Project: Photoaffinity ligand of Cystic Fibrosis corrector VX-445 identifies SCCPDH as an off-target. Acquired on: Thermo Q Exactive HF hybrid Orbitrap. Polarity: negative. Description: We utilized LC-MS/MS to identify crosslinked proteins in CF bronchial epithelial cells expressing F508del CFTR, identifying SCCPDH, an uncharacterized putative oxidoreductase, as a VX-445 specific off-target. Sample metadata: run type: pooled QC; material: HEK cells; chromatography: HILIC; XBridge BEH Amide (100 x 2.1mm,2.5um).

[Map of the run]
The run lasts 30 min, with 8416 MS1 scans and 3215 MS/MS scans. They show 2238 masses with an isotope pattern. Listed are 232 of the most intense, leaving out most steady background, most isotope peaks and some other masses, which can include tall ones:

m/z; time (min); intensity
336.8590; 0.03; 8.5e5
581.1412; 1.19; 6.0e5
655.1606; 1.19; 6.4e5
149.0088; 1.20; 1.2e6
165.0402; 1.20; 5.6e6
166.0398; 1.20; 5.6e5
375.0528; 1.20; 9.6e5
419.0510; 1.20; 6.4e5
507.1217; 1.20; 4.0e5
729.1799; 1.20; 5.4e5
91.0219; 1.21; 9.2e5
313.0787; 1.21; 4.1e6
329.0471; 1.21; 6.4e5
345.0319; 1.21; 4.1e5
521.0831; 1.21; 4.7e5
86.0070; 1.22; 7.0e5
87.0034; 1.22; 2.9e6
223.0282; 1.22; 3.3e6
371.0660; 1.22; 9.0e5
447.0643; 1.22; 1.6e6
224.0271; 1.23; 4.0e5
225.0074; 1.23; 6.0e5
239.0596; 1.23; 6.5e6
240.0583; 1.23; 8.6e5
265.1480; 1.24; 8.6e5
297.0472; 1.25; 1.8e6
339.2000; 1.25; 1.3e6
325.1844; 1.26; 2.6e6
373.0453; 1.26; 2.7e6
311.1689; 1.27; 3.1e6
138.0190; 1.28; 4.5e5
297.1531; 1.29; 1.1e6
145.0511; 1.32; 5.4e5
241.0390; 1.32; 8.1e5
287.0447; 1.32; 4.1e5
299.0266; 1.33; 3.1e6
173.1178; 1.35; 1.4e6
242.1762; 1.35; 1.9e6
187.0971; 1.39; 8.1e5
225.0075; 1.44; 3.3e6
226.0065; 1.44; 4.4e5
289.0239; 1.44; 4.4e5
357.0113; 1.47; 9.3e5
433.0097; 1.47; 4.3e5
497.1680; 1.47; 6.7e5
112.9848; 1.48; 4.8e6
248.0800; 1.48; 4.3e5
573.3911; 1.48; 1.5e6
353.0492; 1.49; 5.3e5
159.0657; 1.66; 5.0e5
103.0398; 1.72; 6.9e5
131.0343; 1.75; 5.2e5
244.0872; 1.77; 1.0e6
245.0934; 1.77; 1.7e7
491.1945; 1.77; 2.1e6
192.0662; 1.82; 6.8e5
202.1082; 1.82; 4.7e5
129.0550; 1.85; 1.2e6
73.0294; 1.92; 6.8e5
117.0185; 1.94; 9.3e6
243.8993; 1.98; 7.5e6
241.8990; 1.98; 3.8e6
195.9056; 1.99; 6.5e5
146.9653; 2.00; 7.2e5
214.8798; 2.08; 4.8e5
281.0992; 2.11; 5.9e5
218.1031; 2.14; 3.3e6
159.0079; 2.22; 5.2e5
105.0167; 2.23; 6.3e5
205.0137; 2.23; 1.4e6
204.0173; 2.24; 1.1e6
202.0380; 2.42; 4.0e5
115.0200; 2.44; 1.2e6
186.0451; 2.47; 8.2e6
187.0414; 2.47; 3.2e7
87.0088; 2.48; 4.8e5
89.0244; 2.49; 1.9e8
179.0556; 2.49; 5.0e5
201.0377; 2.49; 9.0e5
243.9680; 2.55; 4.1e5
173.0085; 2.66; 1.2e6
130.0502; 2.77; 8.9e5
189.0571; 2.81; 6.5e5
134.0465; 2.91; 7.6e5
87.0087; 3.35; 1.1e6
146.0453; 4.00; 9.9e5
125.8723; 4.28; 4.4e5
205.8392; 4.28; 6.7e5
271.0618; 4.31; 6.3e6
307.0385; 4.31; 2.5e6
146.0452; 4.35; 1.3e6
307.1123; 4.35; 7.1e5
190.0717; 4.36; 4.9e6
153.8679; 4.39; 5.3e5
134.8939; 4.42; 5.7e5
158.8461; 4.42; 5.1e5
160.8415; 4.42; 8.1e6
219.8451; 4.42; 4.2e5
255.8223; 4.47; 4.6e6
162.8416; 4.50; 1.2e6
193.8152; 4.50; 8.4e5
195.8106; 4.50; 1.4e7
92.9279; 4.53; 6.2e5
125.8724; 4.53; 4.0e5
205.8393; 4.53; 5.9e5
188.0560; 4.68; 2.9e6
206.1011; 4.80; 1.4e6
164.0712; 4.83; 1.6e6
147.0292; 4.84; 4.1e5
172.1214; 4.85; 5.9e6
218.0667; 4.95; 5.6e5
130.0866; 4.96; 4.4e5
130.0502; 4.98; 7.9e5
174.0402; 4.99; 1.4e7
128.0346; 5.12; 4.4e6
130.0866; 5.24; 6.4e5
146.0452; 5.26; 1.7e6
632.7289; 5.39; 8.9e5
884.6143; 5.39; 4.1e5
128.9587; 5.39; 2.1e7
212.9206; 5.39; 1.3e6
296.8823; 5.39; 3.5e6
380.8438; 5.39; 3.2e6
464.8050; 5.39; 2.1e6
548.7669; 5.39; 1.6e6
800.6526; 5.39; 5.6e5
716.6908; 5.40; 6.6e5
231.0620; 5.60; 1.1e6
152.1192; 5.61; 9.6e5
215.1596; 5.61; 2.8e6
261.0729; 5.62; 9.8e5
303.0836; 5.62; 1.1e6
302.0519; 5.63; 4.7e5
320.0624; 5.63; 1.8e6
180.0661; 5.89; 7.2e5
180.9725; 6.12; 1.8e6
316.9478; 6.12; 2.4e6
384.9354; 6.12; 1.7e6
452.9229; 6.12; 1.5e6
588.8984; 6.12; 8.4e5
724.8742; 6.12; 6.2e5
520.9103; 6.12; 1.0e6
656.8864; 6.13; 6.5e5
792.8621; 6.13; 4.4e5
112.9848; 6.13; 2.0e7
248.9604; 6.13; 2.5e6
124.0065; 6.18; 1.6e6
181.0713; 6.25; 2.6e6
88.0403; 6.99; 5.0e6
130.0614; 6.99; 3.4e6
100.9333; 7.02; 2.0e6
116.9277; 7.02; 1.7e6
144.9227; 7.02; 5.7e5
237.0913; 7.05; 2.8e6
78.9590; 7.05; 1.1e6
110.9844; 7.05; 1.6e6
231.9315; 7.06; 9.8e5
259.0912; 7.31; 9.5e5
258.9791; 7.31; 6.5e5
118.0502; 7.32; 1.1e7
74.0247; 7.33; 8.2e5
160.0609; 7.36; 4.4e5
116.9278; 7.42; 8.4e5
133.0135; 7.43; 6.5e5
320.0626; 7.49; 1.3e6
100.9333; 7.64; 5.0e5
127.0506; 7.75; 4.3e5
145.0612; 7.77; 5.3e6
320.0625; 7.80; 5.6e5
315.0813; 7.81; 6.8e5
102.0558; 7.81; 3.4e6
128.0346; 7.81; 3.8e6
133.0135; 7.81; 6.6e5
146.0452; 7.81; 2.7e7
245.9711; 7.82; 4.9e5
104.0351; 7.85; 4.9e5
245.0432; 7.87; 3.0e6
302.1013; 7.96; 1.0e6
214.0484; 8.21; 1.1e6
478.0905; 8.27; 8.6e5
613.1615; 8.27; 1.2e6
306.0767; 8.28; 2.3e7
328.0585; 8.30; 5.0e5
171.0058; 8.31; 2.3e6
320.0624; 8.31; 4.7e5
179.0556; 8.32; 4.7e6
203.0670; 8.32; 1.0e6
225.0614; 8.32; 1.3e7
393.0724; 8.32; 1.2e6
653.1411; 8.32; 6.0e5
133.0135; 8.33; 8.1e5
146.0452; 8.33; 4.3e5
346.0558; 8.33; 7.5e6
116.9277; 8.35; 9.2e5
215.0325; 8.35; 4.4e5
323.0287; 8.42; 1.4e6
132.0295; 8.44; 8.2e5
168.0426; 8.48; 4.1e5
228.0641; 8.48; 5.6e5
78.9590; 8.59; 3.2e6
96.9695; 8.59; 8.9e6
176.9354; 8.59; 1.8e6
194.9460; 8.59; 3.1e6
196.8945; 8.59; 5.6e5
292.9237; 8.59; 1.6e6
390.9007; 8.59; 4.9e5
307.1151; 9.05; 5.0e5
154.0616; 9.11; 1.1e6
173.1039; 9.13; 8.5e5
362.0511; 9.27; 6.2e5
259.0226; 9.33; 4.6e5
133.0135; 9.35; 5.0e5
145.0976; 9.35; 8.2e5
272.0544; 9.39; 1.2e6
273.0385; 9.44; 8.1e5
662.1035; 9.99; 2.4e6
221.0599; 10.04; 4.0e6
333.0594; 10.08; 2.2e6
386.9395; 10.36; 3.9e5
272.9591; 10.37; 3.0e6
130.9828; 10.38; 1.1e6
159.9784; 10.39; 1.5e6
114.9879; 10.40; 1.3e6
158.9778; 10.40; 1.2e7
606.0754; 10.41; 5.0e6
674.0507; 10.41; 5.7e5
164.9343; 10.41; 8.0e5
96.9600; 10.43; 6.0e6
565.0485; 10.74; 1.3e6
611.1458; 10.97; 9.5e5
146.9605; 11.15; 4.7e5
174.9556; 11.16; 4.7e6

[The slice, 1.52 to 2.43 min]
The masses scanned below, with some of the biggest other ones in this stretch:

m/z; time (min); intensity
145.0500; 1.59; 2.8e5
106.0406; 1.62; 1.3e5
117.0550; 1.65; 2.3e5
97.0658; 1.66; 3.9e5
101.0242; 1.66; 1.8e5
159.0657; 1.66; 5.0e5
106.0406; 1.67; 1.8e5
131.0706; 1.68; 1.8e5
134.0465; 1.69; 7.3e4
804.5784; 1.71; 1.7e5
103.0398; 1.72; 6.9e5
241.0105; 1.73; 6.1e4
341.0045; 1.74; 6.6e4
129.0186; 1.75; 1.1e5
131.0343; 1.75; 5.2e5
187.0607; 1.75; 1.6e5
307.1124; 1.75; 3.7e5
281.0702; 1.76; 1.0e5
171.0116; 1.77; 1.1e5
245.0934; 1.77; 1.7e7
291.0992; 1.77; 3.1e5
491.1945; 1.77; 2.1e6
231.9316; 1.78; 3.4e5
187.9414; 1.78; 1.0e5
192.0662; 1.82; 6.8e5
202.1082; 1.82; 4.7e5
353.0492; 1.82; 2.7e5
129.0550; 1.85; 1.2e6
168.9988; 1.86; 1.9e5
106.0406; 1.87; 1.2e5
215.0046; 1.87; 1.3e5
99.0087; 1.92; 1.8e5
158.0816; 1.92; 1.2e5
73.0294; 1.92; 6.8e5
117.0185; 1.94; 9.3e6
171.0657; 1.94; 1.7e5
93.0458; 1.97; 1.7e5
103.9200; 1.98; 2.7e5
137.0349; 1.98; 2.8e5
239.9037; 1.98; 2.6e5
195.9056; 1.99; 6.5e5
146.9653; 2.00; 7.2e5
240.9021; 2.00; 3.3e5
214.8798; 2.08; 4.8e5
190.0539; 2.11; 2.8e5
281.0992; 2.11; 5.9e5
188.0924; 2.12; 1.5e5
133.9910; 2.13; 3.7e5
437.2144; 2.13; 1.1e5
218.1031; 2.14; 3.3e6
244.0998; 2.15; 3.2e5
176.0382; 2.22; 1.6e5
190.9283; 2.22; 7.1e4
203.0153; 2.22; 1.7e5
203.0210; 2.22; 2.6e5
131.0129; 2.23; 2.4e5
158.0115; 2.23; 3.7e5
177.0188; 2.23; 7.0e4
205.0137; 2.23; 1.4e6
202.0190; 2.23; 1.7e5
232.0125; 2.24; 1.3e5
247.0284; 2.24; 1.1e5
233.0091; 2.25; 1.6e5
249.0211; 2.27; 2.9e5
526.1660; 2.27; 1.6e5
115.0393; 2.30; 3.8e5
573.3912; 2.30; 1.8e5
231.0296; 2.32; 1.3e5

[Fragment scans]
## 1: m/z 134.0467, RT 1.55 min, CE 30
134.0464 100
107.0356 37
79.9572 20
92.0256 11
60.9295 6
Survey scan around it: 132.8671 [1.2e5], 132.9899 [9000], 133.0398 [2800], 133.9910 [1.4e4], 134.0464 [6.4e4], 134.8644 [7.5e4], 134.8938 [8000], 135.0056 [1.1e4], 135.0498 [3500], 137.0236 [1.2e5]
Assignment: [M-H]- of C5H5N5, probably Adenine, Nc1nc[nH]c2ncnc1-2.
Ranked candidates for C5H5N5 [M-H]-: Adenine, Nc1nc[nH]c2ncnc1-2 0.72; 1H-Pyrazolo[3,4-d]pyrimidin-4-amine, Nc1ncnc2[nH]ncc12 0.05; not listed 0.23

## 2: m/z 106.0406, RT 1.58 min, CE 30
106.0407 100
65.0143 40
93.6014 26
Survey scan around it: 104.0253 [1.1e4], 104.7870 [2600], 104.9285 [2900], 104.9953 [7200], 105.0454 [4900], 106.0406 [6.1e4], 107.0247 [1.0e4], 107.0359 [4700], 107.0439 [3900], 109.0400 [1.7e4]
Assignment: Likely formula C5H5N3 ([M-H]-, ion C5H4N3-). This scan alone may not settle the call.

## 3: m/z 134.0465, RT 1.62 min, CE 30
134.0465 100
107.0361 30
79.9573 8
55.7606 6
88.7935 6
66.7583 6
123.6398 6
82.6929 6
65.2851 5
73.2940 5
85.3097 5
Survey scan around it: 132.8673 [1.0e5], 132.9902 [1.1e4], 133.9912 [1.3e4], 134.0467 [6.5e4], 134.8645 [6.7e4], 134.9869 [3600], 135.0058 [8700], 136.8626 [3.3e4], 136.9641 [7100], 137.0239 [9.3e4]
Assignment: Likely formula C5H5N5 ([M-H]-, ion C5H4N5-).

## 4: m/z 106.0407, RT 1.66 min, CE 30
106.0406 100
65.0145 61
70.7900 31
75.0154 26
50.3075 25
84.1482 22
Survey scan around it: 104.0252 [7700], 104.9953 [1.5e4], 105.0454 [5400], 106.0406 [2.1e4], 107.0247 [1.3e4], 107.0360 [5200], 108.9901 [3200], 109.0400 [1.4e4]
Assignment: The ion is C5H4N3-. This scan alone may not settle the call.

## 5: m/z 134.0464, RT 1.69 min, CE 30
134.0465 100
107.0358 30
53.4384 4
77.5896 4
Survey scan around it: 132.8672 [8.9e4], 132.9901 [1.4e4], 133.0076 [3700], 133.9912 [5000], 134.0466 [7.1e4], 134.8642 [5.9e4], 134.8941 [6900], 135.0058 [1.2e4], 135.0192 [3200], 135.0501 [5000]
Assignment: Tentatively Adenine, Nc1nc[nH]c2ncnc1-2 (C5H5N5, [M-H]-). This scan alone may not settle the call.
Ranked candidates for C5H5N5 [M-H]-: Adenine, Nc1nc[nH]c2ncnc1-2 0.67; 1H-Pyrazolo[3,4-d]pyrimidin-4-amine, Nc1ncnc2[nH]ncc12 0.04; not listed 0.29

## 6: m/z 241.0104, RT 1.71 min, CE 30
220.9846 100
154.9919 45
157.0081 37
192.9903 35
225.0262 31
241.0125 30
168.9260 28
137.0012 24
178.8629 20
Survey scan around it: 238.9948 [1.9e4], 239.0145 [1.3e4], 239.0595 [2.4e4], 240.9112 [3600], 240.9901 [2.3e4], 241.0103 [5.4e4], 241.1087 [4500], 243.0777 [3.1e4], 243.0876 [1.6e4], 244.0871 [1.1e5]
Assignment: Best ion formula, uncertain: C6H4F7O2-.

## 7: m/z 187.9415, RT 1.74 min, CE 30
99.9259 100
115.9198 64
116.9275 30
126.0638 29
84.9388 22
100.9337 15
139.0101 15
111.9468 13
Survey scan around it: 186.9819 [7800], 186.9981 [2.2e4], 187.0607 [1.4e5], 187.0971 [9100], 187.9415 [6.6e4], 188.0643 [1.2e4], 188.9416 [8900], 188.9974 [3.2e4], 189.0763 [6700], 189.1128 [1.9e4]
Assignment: Reads as inorganic or metal-containing ion.

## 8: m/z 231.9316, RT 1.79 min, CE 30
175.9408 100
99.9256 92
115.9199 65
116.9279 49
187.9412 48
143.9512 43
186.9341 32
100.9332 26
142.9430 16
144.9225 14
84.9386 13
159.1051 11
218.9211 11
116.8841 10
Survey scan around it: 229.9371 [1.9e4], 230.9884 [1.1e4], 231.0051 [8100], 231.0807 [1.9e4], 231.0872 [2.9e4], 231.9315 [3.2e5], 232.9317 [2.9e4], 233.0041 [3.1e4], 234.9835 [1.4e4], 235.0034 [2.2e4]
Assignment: Reads as inorganic or metal-containing ion.

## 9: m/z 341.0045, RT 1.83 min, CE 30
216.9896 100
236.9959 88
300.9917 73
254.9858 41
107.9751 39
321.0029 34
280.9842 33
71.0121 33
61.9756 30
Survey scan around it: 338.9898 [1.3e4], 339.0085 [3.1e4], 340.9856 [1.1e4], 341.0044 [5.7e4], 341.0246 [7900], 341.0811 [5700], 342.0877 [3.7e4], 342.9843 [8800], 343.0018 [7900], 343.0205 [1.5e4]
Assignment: Reads as metal adduct ion.

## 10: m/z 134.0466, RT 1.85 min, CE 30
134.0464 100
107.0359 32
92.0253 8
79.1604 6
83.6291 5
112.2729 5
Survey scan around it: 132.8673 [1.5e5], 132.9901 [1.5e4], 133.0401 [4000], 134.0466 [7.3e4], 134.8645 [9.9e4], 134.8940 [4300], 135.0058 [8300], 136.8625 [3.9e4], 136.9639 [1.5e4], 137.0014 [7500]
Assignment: Likely formula C5H5N5 ([M-H]-, ion C5H4N5-). This scan alone may not settle the call.
Ranked candidates for C5H5N5 [M-H]-: Adenine, Nc1nc[nH]c2ncnc1-2 0.36; not listed 0.64

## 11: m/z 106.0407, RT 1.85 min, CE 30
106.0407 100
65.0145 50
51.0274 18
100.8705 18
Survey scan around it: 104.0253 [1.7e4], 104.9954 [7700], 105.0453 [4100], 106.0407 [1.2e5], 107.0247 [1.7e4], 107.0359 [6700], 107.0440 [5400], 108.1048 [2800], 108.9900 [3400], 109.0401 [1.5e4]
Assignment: Likely formula C5H5N3 ([M-H]-, ion C5H4N3-).

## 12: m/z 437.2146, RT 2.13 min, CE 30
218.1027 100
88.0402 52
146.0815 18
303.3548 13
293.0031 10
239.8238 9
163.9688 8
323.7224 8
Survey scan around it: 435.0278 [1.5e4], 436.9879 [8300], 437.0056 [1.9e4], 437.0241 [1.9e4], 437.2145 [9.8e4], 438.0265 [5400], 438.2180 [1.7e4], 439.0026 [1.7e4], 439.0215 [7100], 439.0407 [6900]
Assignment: The ion is C18H33N2O10-.

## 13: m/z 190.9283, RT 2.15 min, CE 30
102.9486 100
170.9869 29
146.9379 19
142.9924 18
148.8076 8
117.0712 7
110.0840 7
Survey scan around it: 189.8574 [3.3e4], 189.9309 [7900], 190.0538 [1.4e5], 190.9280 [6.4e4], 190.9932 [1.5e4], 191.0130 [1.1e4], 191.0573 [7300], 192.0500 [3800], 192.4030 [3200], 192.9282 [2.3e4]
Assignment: Reads as inorganic or metal-containing ion.

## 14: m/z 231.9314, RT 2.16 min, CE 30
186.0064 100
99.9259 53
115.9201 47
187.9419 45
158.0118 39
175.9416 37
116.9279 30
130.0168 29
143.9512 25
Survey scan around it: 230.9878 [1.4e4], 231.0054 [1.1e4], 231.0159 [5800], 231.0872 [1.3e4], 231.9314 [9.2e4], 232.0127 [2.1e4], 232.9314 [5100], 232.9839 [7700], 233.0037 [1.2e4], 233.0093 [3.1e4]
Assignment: Reads as inorganic or metal-containing ion. This scan alone may not settle the call.

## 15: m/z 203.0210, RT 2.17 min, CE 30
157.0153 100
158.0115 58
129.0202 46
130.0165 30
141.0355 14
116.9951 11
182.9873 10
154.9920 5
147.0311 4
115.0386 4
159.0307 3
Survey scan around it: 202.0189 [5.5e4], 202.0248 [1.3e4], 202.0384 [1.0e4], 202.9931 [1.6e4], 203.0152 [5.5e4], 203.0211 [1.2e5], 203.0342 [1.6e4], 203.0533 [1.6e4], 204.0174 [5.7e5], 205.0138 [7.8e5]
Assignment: Precursor loses CH2O2 to 157.0153, C2H2O3 to 129.0202.

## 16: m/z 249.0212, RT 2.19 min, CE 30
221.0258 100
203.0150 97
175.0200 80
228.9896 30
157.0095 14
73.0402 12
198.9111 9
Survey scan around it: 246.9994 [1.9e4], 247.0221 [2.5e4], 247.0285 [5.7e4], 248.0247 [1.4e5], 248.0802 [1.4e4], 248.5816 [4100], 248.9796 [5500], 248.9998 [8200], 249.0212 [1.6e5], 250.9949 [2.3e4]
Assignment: Probably not a sample metabolite as such: calcium adduct ion, CaC8H14O4Cl-.

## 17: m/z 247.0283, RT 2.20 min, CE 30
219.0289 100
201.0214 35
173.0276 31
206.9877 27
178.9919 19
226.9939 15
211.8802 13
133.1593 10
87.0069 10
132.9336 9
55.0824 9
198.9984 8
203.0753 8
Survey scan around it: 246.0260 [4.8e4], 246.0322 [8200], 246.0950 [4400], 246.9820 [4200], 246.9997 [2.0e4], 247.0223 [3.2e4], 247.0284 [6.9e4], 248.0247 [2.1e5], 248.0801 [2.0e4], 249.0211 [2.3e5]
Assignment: Precursor loses CH2O2 to 201.0214, C2H2O3 to 173.0276.

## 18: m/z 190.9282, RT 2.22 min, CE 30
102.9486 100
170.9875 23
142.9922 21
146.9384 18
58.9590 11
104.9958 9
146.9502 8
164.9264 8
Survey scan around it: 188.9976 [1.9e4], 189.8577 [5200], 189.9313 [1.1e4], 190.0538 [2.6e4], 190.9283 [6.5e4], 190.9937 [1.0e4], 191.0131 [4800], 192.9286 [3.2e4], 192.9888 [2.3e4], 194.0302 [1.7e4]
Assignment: Reads as inorganic or metal-containing ion.

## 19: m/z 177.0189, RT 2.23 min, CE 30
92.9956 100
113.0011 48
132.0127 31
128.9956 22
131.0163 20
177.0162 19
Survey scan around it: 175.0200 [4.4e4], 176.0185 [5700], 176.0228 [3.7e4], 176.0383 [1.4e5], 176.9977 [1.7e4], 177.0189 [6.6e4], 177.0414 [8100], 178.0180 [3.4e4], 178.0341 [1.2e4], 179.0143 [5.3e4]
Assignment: Best ion formula, uncertain: C9H5O4-. Some main peaks are unassigned, so the spectrum may be mixed.

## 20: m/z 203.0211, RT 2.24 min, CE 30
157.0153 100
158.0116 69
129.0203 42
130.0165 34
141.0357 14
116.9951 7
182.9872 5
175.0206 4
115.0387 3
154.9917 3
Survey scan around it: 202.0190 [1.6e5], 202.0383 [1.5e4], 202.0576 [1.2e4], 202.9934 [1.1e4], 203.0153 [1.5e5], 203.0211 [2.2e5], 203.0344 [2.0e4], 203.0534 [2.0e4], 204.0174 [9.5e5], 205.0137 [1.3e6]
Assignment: Precursor loses CH2O2 to 157.0153, C2H2O3 to 129.0203.

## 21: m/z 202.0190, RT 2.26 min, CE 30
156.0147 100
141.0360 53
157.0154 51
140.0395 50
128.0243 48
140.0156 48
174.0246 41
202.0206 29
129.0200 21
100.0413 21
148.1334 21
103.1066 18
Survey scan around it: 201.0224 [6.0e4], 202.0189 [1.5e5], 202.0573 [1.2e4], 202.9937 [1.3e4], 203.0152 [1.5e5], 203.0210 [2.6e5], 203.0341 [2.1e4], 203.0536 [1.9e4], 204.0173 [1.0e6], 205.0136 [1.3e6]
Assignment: Precursor loses CO to 174.0246, CH2O2 to 156.0147.

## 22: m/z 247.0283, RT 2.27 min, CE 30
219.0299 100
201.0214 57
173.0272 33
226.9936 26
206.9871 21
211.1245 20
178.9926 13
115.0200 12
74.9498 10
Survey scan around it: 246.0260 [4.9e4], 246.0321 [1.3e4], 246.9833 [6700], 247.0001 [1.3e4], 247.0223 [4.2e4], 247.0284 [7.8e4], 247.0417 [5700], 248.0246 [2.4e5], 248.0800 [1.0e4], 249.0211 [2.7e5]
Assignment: Precursor loses CH2O2 to 201.0214, C2H2O3 to 173.0272.

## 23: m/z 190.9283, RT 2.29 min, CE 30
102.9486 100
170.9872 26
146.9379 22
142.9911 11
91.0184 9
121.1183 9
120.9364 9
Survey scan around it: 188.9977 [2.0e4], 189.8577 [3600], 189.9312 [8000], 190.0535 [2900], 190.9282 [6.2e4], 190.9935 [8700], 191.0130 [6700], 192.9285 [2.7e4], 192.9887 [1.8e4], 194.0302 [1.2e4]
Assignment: Reads as inorganic or metal-containing ion.

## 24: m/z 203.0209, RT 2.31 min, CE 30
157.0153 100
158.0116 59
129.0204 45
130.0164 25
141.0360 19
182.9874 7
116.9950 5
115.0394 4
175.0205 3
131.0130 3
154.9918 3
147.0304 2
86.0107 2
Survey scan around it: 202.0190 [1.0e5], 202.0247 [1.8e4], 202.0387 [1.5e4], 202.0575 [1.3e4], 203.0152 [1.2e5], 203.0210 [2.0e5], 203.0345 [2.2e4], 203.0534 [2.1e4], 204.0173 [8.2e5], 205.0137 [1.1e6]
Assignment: Precursor loses CH2O2 to 157.0153, C2H2O3 to 129.0204.

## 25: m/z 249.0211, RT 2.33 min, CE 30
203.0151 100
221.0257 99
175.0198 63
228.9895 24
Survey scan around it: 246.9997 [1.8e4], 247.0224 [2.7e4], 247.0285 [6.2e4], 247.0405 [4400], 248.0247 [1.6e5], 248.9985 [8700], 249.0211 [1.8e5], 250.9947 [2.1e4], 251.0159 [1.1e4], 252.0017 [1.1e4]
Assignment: Probably not a sample metabolite as such: calcium adduct ion, CaC8H14O4Cl-.

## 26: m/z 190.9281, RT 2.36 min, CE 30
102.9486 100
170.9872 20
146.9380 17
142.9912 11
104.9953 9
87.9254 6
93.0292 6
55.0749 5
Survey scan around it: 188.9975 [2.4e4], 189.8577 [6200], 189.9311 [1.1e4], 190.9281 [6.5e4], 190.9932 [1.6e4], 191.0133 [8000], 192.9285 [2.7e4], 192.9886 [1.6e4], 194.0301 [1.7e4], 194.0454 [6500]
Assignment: Reads as inorganic or metal-containing ion.

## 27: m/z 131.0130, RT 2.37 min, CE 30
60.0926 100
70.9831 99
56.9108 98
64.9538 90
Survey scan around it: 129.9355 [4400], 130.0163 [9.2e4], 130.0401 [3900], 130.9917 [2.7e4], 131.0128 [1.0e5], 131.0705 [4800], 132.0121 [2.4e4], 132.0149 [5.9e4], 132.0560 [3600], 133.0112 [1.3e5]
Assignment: Reads as inorganic or metal-containing ion.

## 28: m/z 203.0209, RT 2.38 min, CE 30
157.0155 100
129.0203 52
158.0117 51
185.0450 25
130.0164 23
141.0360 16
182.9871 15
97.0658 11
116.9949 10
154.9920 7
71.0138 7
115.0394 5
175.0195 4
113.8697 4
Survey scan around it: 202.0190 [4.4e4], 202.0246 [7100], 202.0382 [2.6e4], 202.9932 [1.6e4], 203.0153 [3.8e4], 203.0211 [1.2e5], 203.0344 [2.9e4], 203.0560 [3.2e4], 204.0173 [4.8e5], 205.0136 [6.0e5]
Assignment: Precursor loses CH2O2 to 157.0155, C2H2O3 to 129.0203. The spectrum may be mixed.

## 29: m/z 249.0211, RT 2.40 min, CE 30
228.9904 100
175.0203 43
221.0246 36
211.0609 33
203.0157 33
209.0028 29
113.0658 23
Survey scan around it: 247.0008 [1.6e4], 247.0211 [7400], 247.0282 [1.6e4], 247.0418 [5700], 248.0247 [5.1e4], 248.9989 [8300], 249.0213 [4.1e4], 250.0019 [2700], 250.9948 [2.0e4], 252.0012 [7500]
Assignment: Precursor loses CO to 221.0246, CH2O2 to 203.0157, C2H2O3 to 175.0203.

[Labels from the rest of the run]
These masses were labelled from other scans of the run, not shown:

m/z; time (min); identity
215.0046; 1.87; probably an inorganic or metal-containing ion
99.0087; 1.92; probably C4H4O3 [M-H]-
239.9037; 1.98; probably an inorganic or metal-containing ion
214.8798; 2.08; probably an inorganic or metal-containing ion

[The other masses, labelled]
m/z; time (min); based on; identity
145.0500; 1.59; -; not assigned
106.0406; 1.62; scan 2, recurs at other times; probably C5H5N3 [M-H]- (perhaps background, or a peak's tail)
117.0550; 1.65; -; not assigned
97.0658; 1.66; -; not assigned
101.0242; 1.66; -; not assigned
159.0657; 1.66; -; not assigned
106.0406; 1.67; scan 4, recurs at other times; probably C5H4N3- (perhaps background, or a peak's tail)
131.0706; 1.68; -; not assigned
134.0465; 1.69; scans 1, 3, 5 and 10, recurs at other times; likely Adenine, C5H5N5 [M-H]- (perhaps background, or a peak's tail)
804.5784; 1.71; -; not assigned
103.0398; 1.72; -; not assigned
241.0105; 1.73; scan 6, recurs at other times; tentatively C6H4F7O2- (perhaps background, or a peak's tail)
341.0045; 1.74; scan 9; probably a metal adduct ion
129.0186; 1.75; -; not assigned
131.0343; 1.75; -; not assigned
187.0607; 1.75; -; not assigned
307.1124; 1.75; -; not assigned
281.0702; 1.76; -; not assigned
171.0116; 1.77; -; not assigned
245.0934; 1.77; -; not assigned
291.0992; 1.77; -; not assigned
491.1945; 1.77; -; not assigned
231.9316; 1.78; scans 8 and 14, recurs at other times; probably an inorganic or metal-containing ion (perhaps background, or a peak's tail)
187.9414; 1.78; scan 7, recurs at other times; probably an inorganic or metal-containing ion (perhaps background, or a peak's tail)
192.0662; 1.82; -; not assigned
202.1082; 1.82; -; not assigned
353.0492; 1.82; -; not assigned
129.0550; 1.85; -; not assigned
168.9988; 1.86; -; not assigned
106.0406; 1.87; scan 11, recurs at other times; probably C5H5N3 [M-H]- (perhaps background, or a peak's tail)
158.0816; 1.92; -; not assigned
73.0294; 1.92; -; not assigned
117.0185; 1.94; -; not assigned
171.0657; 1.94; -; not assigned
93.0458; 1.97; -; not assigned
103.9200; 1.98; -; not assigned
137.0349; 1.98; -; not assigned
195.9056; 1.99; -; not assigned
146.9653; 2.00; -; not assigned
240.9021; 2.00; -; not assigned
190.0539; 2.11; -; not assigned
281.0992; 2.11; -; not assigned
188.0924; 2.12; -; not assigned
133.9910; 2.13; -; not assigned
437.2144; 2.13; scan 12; C18H33N2O10-
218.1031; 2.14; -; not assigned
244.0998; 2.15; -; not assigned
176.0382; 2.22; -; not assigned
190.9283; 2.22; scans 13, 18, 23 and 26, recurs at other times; probably an inorganic or metal-containing ion (perhaps background, or a peak's tail)
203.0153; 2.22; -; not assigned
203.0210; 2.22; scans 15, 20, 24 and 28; not assigned
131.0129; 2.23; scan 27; probably an inorganic or metal-containing ion
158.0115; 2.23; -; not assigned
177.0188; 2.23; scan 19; tentatively C9H5O4- (the spectrum may be mixed)
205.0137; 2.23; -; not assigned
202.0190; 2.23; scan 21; not assigned
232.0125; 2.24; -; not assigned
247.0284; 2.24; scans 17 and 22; not assigned
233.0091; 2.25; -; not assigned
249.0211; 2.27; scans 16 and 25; probably a calcium adduct ion
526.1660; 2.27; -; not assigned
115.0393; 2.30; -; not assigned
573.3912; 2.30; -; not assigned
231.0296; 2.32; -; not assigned